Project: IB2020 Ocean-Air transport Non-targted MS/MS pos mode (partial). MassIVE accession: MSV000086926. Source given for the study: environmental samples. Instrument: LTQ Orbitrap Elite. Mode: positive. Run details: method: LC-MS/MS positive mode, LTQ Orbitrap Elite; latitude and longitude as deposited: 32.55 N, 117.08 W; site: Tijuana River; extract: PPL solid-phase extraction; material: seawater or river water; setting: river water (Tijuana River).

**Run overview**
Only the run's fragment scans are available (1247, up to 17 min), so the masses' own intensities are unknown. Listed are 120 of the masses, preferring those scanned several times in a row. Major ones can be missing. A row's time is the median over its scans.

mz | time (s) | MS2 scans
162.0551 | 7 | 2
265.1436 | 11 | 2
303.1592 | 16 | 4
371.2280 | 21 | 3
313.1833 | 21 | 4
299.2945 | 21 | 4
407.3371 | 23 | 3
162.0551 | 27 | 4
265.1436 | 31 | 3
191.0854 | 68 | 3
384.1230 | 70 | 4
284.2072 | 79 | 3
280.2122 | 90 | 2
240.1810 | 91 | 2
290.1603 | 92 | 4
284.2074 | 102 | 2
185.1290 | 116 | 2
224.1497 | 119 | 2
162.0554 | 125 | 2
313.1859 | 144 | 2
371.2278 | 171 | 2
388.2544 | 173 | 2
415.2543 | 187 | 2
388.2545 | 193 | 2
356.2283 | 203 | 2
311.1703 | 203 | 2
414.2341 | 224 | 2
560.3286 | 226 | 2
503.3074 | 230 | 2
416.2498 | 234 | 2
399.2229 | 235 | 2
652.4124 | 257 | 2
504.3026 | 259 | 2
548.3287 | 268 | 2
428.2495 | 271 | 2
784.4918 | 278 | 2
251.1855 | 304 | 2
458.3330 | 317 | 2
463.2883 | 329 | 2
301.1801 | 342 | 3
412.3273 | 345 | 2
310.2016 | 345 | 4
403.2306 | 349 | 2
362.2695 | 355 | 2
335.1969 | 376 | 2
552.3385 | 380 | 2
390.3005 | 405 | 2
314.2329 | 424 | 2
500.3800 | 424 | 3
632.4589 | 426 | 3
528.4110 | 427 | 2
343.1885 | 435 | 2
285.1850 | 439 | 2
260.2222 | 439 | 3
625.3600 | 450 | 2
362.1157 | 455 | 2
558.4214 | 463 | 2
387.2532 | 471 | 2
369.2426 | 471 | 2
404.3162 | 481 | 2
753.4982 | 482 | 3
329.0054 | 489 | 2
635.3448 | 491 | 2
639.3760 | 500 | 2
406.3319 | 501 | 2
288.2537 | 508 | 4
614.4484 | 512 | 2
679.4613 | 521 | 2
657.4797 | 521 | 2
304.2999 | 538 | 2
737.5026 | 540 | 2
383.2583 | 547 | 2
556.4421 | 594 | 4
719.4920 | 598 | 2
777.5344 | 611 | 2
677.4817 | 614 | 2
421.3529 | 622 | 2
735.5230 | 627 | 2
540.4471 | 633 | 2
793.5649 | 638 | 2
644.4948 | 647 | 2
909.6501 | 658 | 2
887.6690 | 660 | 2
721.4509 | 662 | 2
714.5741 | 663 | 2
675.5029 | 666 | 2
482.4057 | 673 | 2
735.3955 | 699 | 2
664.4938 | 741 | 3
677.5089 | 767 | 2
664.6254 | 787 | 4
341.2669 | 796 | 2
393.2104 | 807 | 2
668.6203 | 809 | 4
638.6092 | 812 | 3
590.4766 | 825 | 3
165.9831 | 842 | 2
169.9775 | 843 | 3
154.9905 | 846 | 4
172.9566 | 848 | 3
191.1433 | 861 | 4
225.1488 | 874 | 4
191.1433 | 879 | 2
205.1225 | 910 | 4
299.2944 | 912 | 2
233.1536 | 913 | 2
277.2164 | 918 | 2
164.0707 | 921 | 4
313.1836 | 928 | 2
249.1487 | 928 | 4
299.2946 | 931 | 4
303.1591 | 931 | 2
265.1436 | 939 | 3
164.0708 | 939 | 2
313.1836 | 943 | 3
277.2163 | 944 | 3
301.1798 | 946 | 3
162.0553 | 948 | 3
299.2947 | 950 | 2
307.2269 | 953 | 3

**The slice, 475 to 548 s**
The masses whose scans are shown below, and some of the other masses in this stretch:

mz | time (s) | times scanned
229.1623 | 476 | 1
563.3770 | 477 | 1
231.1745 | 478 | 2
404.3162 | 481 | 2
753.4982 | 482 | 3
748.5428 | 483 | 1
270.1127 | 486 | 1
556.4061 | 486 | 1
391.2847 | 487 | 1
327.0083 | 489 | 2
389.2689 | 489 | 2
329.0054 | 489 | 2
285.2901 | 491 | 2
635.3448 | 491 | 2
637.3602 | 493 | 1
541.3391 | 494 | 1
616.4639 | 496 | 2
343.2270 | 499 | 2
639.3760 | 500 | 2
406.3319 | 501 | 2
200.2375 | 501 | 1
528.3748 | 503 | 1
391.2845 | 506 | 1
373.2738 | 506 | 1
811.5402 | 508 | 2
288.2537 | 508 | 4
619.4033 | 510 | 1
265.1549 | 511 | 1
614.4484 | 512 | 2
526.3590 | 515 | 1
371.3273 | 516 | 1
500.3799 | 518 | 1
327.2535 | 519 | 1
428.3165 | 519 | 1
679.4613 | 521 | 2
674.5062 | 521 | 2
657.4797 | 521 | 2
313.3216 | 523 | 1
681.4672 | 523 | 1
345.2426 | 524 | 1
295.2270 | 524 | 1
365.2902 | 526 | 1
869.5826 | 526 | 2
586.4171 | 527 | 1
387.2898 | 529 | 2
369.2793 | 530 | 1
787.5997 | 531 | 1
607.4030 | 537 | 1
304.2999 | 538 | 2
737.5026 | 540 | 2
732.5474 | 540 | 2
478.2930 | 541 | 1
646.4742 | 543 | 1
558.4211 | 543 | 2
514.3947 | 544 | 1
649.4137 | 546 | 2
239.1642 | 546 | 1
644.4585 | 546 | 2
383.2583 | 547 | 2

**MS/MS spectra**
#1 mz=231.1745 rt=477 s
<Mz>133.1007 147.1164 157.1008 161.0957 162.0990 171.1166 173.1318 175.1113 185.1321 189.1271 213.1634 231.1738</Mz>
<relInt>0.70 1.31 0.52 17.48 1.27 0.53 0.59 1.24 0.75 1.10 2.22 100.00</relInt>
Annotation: Ion formula C16H23O+; adduct and structure open. Estimated probability 0.99.

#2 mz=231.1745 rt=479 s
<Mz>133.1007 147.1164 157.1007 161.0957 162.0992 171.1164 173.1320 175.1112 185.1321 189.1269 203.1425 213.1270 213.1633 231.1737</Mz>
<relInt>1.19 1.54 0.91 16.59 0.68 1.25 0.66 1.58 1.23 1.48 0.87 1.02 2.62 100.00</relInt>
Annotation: Peaks explained: 213.1633 C16H21+, 175.1112 C12H15O+, 161.0957 C11H13O+. Ion formula C16H23O+; adduct and structure open. Estimated probability 0.99.

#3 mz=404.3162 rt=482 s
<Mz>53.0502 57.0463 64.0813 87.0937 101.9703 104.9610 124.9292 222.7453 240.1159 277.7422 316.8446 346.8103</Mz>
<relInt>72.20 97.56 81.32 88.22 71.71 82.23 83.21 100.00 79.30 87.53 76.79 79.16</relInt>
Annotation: Best ion formula, uncertain: C25H42NO3+.

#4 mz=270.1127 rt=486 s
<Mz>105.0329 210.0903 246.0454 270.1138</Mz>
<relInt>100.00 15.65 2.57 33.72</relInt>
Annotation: Ion formula C16H16NO3+; adduct and structure open. Estimated probability 0.99.

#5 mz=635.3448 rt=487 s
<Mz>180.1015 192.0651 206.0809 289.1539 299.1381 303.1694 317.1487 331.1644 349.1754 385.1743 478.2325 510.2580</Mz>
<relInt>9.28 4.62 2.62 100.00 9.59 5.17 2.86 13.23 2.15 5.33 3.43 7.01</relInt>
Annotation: Ion C35H47N4O7+, likely [M+H]+ of C35H46N4O7; structure open. Estimated probability 0.96. Class: Tetrapyrroles and derivatives.

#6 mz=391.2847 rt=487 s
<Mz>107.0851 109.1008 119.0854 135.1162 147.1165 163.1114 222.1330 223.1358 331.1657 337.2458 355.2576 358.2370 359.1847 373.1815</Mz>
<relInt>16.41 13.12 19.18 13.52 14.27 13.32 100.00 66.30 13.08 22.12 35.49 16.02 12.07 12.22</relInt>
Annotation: Peaks explained: 147.1165 C11H15+, 119.0854 C9H11+, 107.0851 C8H11+. Best ion formula, uncertain: C24H39O4+.

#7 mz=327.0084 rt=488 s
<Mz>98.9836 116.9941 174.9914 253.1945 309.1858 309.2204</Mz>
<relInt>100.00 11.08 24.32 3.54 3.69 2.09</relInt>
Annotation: Best ion formula, uncertain: C9H19Cl3O4P+. Estimated probability 0.88. Class: Organic phosphoric acids and derivatives.

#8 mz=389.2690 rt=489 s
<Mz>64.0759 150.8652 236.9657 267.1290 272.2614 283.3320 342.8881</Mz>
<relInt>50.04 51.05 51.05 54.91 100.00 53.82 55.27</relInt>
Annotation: Ion formula C24H37O4+; adduct and structure open. A better scan would help confirm this.

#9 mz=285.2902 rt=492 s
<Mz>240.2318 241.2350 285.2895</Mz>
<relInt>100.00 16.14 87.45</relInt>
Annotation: Losses from the precursor: C2H7N to 240.2318. Ion C17H37N2O+, likely [M+H]+ of C17H36N2O; structure open. Estimated probability 0.84.
Ranked candidates for C17H36N2O [M+H]+:
  N-[3-(Dimethylamino)propyl]dodecanamide, CCCCCCCCCCCC(=O)NCCCN(C)C (0.40)
  N-[2-(dimethylamino)ethyl]tridecanamide, CCCCCCCCCCCCC(=O)NCCN(C)C (0.07)
  N-[3-(ethylamino)propyl]dodecanamide, CCCCCCCCCCCC(=O)NCCCNCC (0.05)
  none of these (0.48)

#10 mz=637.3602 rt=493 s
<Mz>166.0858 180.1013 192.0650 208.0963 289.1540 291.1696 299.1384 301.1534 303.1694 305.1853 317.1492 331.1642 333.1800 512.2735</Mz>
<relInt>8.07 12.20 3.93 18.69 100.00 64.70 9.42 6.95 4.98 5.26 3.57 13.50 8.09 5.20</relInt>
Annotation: Ion C35H49N4O7+, likely [M+H]+ of C35H48N4O7; structure open. Estimated probability 0.91. Class: Tetrapyrroles and derivatives.

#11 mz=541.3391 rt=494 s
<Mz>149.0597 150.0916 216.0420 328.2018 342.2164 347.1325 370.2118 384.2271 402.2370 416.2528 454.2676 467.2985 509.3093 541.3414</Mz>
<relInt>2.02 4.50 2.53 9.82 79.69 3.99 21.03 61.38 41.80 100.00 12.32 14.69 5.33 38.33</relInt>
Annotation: Assigned product ions: 416.2528 C23H34N3O4+, 384.2271 C22H30N3O3+, 342.2164 C20H28N3O2+. Ion C30H45N4O5+, likely [M+H]+ of C30H44N4O5; structure open. Estimated probability 0.90.

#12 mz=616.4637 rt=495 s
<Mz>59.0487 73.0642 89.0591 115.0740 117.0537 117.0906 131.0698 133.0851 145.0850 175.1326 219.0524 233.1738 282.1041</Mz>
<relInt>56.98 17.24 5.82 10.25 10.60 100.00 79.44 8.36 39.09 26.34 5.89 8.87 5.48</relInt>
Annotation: Tentatively PPG (10), CC(O)COC(C)COC(C)COC(C)COC(C)COC(C)COC(C)COC(C)COC(C)COC(C)CO (C30H62O11, [M+NH4]+). Estimated probability 0.53. Class: Organooxygen compounds.
Ranked candidates for C30H62O11 [M+NH4]+:
  PPG (10), CC(O)COC(C)COC(C)COC(C)COC(C)COC(C)COC(C)COC(C)COC(C)COC(C)CO (0.53)
  none of these (0.47)

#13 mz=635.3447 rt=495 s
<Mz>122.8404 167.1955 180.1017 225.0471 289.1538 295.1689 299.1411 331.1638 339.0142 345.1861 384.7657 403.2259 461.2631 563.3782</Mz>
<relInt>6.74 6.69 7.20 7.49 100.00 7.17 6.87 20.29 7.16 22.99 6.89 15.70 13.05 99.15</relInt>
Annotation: Ion C35H47N4O7+, likely [M+H]+ of C35H46N4O7; structure open. Estimated probability 0.90. Class: Tetrapyrroles and derivatives. A better scan would help confirm this.

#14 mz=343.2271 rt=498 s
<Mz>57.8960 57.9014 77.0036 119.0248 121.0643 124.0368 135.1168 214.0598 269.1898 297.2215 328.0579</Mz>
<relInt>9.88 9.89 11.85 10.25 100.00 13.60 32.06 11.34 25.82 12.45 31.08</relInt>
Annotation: Tentatively boldenone propionate, CCC(=O)OC1CCC2C3CCC4=CC(=O)C=CC4(C)C3CCC12C (C22H30O3, [M+H]+). Estimated probability 0.57.
Ranked candidates for C22H30O3 [M+H]+:
  boldenone propionate, CCC(=O)OC1CCC2C3CCC4=CC(=O)C=CC4(C)C3CCC12C (0.57)
  3-oxo-23,24-bisnorchola-1,4-dien-22-oate, CC(C(=O)O)C1CCC2C3CCC4=CC(=O)C=CC4(C)C3CCC12C (0.06)
  none of these (0.37)

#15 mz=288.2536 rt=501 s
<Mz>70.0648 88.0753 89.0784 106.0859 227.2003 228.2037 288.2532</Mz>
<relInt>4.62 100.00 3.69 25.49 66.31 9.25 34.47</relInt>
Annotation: Lauryl diethanolamide, CCCCCCCCCCCC(=O)N(CCO)CCO or a close isomer (C16H33NO3, [M+H]+). Estimated probability 0.96. Class: Fatty Acyls.
Ranked candidates for C16H33NO3 [M+H]+:
  Lauryl diethanolamide, CCCCCCCCCCCC(=O)N(CCO)CCO (0.15)
  none of these (0.85)

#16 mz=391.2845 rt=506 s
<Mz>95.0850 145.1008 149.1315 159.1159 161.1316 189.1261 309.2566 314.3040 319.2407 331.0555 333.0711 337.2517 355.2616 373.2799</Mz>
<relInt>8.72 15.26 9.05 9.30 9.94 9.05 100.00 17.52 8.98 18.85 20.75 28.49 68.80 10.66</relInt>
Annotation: Fragments: 355.2616 C24H35O2+, 309.2566 C23H33+. Ion C24H39O4+, likely [M+H]+ of C24H38O4; structure open. Estimated probability 0.93. Class: Steroids and steroid derivatives.
Ranked candidates for C24H38O4 [M+H]+:
  12-Ketolithocholic acid, CC(CCC(=O)O)C1CCC2C3CCC4CC(O)CCC4(C)C3CC(=O)C12C (0.14)
  7beta-Hydroxy-12-oxo-5beta-cholan-24-oic Acid, CC(CCC(=O)O)C1CCC2C3C(O)CC4CCCCC4(C)C3CC(=O)C12C (0.05)
  CC(CC(O)C(=O)O)C1CCC2C3CCC4CCCCC4(C)C3CC(=O)C12C (0.03)
  none of these (0.78)

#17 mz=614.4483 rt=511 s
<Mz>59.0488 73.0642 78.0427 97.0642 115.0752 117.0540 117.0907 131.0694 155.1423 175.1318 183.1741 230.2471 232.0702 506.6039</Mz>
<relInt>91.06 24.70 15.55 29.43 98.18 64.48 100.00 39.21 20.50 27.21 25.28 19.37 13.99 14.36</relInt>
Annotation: Ion C30H64NO11+, likely [M+NH4]+ of C30H60O11; structure open. Estimated probability 0.92.

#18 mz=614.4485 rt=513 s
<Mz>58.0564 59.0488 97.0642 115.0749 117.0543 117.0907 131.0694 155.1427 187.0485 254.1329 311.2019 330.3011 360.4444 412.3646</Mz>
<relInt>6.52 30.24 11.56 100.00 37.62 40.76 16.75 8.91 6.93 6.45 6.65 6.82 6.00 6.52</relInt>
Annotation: Fragment formulas: 117.0907 C6H13O2+, 117.0543 C5H9O3+, 115.0749 C6H11O2+. Ion C30H64NO11+, likely [M+NH4]+ of C30H60O11; structure open. Estimated probability 0.94.

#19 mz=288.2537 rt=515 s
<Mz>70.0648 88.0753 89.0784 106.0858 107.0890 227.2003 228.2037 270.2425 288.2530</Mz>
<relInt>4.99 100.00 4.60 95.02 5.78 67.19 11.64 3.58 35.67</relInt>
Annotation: Assigned ions: 106.0858 C4H12NO2+, 88.0753 C4H10NO+. Neutral formula C16H33NO3 ([M+H]+); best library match Lauryl diethanolamide, SMILES CCCCCCCCCCCC(=O)N(CCO)CCO. The spectrum does not place double bonds or branches. Class: Lipids and lipid-like molecules / Fatty Acyls.

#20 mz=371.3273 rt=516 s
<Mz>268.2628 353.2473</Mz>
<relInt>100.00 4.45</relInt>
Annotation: Ion formula C21H43N2O3+; adduct and structure open. Estimated probability 1.00.

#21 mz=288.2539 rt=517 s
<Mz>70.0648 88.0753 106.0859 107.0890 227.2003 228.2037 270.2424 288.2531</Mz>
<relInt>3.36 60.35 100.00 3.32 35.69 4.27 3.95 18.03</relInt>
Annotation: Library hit: Lauryl diethanolamide; C16H33NO3; [M+H]+; CCCCCCCCCCCC(=O)N(CCO)CCO. Chain isomers are possible. Class: Lipids and lipid-like molecules > Fatty Acyls.

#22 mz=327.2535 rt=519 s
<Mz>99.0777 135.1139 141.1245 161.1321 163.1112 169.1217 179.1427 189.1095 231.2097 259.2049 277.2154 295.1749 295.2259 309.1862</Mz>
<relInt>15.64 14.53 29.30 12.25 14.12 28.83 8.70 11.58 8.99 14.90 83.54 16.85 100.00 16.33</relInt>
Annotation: Ion C19H35O4+, likely [M+H]+ of C19H34O4; structure open. Estimated probability 0.96. Class: Fatty Acyls.
Ranked candidates for C19H34O4 [M+H]+:
  CCCCCC(=O)CCCC(=O)CCCCCCCC(=O)OC (in silico) (0.09)
  methyl 9,12-dioxooctadecanoate, CCCCCCC(=O)CCC(=O)CCCCCCCC(=O)OC (0.07)
  none of these (0.84)

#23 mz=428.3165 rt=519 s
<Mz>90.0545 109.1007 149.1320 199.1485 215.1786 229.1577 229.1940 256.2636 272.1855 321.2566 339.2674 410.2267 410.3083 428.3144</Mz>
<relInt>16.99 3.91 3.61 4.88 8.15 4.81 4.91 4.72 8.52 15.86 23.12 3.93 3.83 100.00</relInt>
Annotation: Ion formula C27H42NO3+; adduct and structure open. Estimated probability 0.99. Class: Steroids and steroid derivatives.

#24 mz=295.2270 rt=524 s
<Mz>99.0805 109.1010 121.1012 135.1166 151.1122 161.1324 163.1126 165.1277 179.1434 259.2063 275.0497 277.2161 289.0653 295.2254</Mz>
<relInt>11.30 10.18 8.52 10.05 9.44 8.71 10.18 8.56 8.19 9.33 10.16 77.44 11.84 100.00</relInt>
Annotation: Ion formula C18H31O3+; adduct and structure open. Estimated probability 1.00.

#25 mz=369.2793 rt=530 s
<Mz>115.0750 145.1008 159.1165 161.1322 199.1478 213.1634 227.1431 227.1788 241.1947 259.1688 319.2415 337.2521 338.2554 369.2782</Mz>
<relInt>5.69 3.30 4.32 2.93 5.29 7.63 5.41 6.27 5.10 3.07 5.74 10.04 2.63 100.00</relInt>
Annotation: Fragment formulas: 337.2521 C24H33O+, 227.1788 C17H23+, 213.1634 C16H21+. Ion formula C25H37O2+; adduct and structure open. Estimated probability 1.00. Class: Steroids and steroid derivatives.

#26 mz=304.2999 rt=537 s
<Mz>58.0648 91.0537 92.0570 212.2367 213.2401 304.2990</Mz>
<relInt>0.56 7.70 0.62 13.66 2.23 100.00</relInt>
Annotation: Assigned ions: 212.2367 C14H30N+, 91.0537 C7H7+, 58.0648 C3H8N+. Benzododecinium, CCCCCCCCCCCC[N+](C)(C)Cc1ccccc1 or a close isomer (C21H38N, [M]+). Estimated probability 0.97. Class: Benzene and substituted derivatives.

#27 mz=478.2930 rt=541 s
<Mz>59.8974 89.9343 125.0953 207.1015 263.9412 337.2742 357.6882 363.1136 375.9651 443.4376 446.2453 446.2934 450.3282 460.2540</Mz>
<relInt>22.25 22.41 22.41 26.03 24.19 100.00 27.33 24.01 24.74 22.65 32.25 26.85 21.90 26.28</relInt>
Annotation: Assigned ions: 207.1015 C12H15O3+, 125.0953 C8H13O+. Fragments are those of a lysophosphatidylethanolamine. Mass fits LPE 18:2, C23H44NO7P, as [M+H]+. Double-bond position and branching are not determined.

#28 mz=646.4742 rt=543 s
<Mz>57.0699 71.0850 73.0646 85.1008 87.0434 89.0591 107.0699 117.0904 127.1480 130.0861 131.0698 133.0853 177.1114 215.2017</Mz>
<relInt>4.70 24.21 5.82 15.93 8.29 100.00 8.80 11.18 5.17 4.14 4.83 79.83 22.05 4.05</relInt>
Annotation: Assigned product ions: 133.0853 C6H13O3+, 89.0591 C4H9O2+. Ion C31H68NO12+, likely [M+NH4]+ of C31H64O12; structure open. Estimated probability 0.98. Class: Organooxygen compounds.
Ranked candidates for C31H64O12 [M+NH4]+:
  CCCCCCCCCOCCOCCOCCOCCOCCOCCOCCOCCOCCOCCOCCO (0.45)
  none of these (0.55)

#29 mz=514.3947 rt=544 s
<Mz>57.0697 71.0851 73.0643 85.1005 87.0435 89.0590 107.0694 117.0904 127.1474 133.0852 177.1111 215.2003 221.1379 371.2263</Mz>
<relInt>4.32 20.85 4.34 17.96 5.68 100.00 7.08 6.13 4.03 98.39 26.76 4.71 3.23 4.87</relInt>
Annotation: Ion C25H56NO9+, likely [M+NH4]+ of C25H52O9; structure open. Estimated probability 0.93. Class: Organooxygen compounds.
Ranked candidates for C25H52O9 [M+NH4]+:
  CCCCCCCCCOCCOCCOCCOCCOCCOCCOCCOCCO (0.46)
  CC(C)CCCCCCOCCOCCOCCOCCOCCOCCOCCOCCO (in silico) (0.03)
  none of these (0.51)

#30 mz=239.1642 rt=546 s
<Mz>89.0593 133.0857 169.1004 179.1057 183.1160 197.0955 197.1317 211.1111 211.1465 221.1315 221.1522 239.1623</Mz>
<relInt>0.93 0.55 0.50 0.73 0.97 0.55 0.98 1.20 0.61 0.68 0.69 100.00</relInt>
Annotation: Losses from the precursor: H2O to 221.1522. Ion C14H23O3+, likely [M+H]+ of C14H22O3; structure open.

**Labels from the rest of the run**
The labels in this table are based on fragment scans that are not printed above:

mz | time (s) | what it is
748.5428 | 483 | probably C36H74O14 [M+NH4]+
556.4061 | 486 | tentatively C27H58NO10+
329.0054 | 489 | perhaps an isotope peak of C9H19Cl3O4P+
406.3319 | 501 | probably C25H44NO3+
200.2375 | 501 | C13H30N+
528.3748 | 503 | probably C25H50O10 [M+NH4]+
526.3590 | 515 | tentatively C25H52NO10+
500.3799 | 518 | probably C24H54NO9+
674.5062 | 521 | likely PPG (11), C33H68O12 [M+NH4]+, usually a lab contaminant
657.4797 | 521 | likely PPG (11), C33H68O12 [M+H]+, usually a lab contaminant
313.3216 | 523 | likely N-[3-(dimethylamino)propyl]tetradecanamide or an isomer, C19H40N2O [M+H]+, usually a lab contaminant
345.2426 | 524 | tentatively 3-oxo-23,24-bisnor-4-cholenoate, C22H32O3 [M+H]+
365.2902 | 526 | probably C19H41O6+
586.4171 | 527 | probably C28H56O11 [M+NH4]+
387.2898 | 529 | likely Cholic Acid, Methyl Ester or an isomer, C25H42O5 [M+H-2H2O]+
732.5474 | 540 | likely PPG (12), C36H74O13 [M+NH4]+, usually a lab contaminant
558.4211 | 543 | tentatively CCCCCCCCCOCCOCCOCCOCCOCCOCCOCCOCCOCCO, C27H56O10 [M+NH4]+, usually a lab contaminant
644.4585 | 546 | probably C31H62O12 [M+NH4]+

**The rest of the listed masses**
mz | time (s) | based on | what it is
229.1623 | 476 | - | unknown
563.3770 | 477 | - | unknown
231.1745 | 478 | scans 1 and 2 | C16H23O+
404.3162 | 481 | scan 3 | tentatively C25H42NO3+
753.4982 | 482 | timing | probably [M+Na]+ of the molecule that gives 748.5428 (C36H74O14)
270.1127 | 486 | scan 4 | C16H16NO3+
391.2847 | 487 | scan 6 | tentatively C24H39O4+
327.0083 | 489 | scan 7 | tentatively C9H19Cl3O4P+
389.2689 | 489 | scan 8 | probably C24H37O4+
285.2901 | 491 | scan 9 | probably C17H36N2O [M+H]+
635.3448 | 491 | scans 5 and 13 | probably C35H46N4O7 [M+H]+
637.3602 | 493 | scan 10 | probably C35H48N4O7 [M+H]+
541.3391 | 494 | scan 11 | probably C30H44N4O5 [M+H]+
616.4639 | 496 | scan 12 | tentatively PPG (10), C30H62O11 [M+NH4]+, usually a lab contaminant
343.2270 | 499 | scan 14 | tentatively boldenone propionate, C22H30O3 [M+H]+
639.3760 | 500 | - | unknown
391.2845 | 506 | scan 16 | probably C24H38O4 [M+H]+
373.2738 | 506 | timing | probably [M+H-H2O]+ of the molecule that gives 391.2845 (C24H38O4)
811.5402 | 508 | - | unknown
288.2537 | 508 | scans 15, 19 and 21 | Lauryl diethanolamide or an isomer, C16H33NO3 [M+H]+, usually a lab contaminant
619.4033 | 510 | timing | probably [M+Na]+ of the molecule that gives 614.4484 (C30H60O11)
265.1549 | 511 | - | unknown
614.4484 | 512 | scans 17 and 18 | probably C30H60O11 [M+NH4]+
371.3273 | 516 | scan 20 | C21H43N2O3+
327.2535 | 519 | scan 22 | probably C19H34O4 [M+H]+
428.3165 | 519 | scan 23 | C27H42NO3+
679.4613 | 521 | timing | probably [M+Na]+ of the molecule that gives 657.4797 (likely PPG (11)), usually a lab contaminant
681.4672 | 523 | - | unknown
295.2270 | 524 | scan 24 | C18H31O3+
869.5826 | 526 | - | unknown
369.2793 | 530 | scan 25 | C25H37O2+
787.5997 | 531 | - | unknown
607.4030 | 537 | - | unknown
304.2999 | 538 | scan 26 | Benzododecinium or an isomer, C21H38N [M]+, usually a lab contaminant
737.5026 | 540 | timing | probably [M+Na]+ of the molecule that gives 732.5474 (likely PPG (12)), usually a lab contaminant
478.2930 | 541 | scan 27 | LPE 18:2, C23H44NO7P [M+H]+
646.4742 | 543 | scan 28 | probably C31H64O12 [M+NH4]+
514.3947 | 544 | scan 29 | probably C25H52O9 [M+NH4]+
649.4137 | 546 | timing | probably [M+Na]+ of the molecule that gives 644.4585 (C31H62O12)
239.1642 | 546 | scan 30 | probably C14H22O3 [M+H]+
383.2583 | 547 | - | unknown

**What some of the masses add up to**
- At 483 s, 2 masses probably come from one molecule, C36H74O14: 748.5428 [M+NH4]+ and 753.4982 [M+Na]+.
- At 506 s, 2 masses probably come from one molecule, C24H38O4: 391.2845 [M+H]+ and 373.2738 [M+H-H2O]+.
- At 512 s, 2 masses probably come from one molecule, C30H60O11: 614.4484 [M+NH4]+ and 619.4033 [M+Na]+.
- At 521 s, 2 masses probably come from one molecule, likely PPG (11) (C33H68O12), usually a lab contaminant: 657.4797 [M+H]+ and 679.4613 [M+Na]+.
- At 540 s, 2 masses probably come from one molecule, likely PPG (12) (C36H74O13), usually a lab contaminant: 732.5474 [M+NH4]+ and 737.5026 [M+Na]+.
- At 546 s, 2 masses probably come from one molecule, C31H62O12: 644.4585 [M+NH4]+ and 649.4137 [M+Na]+.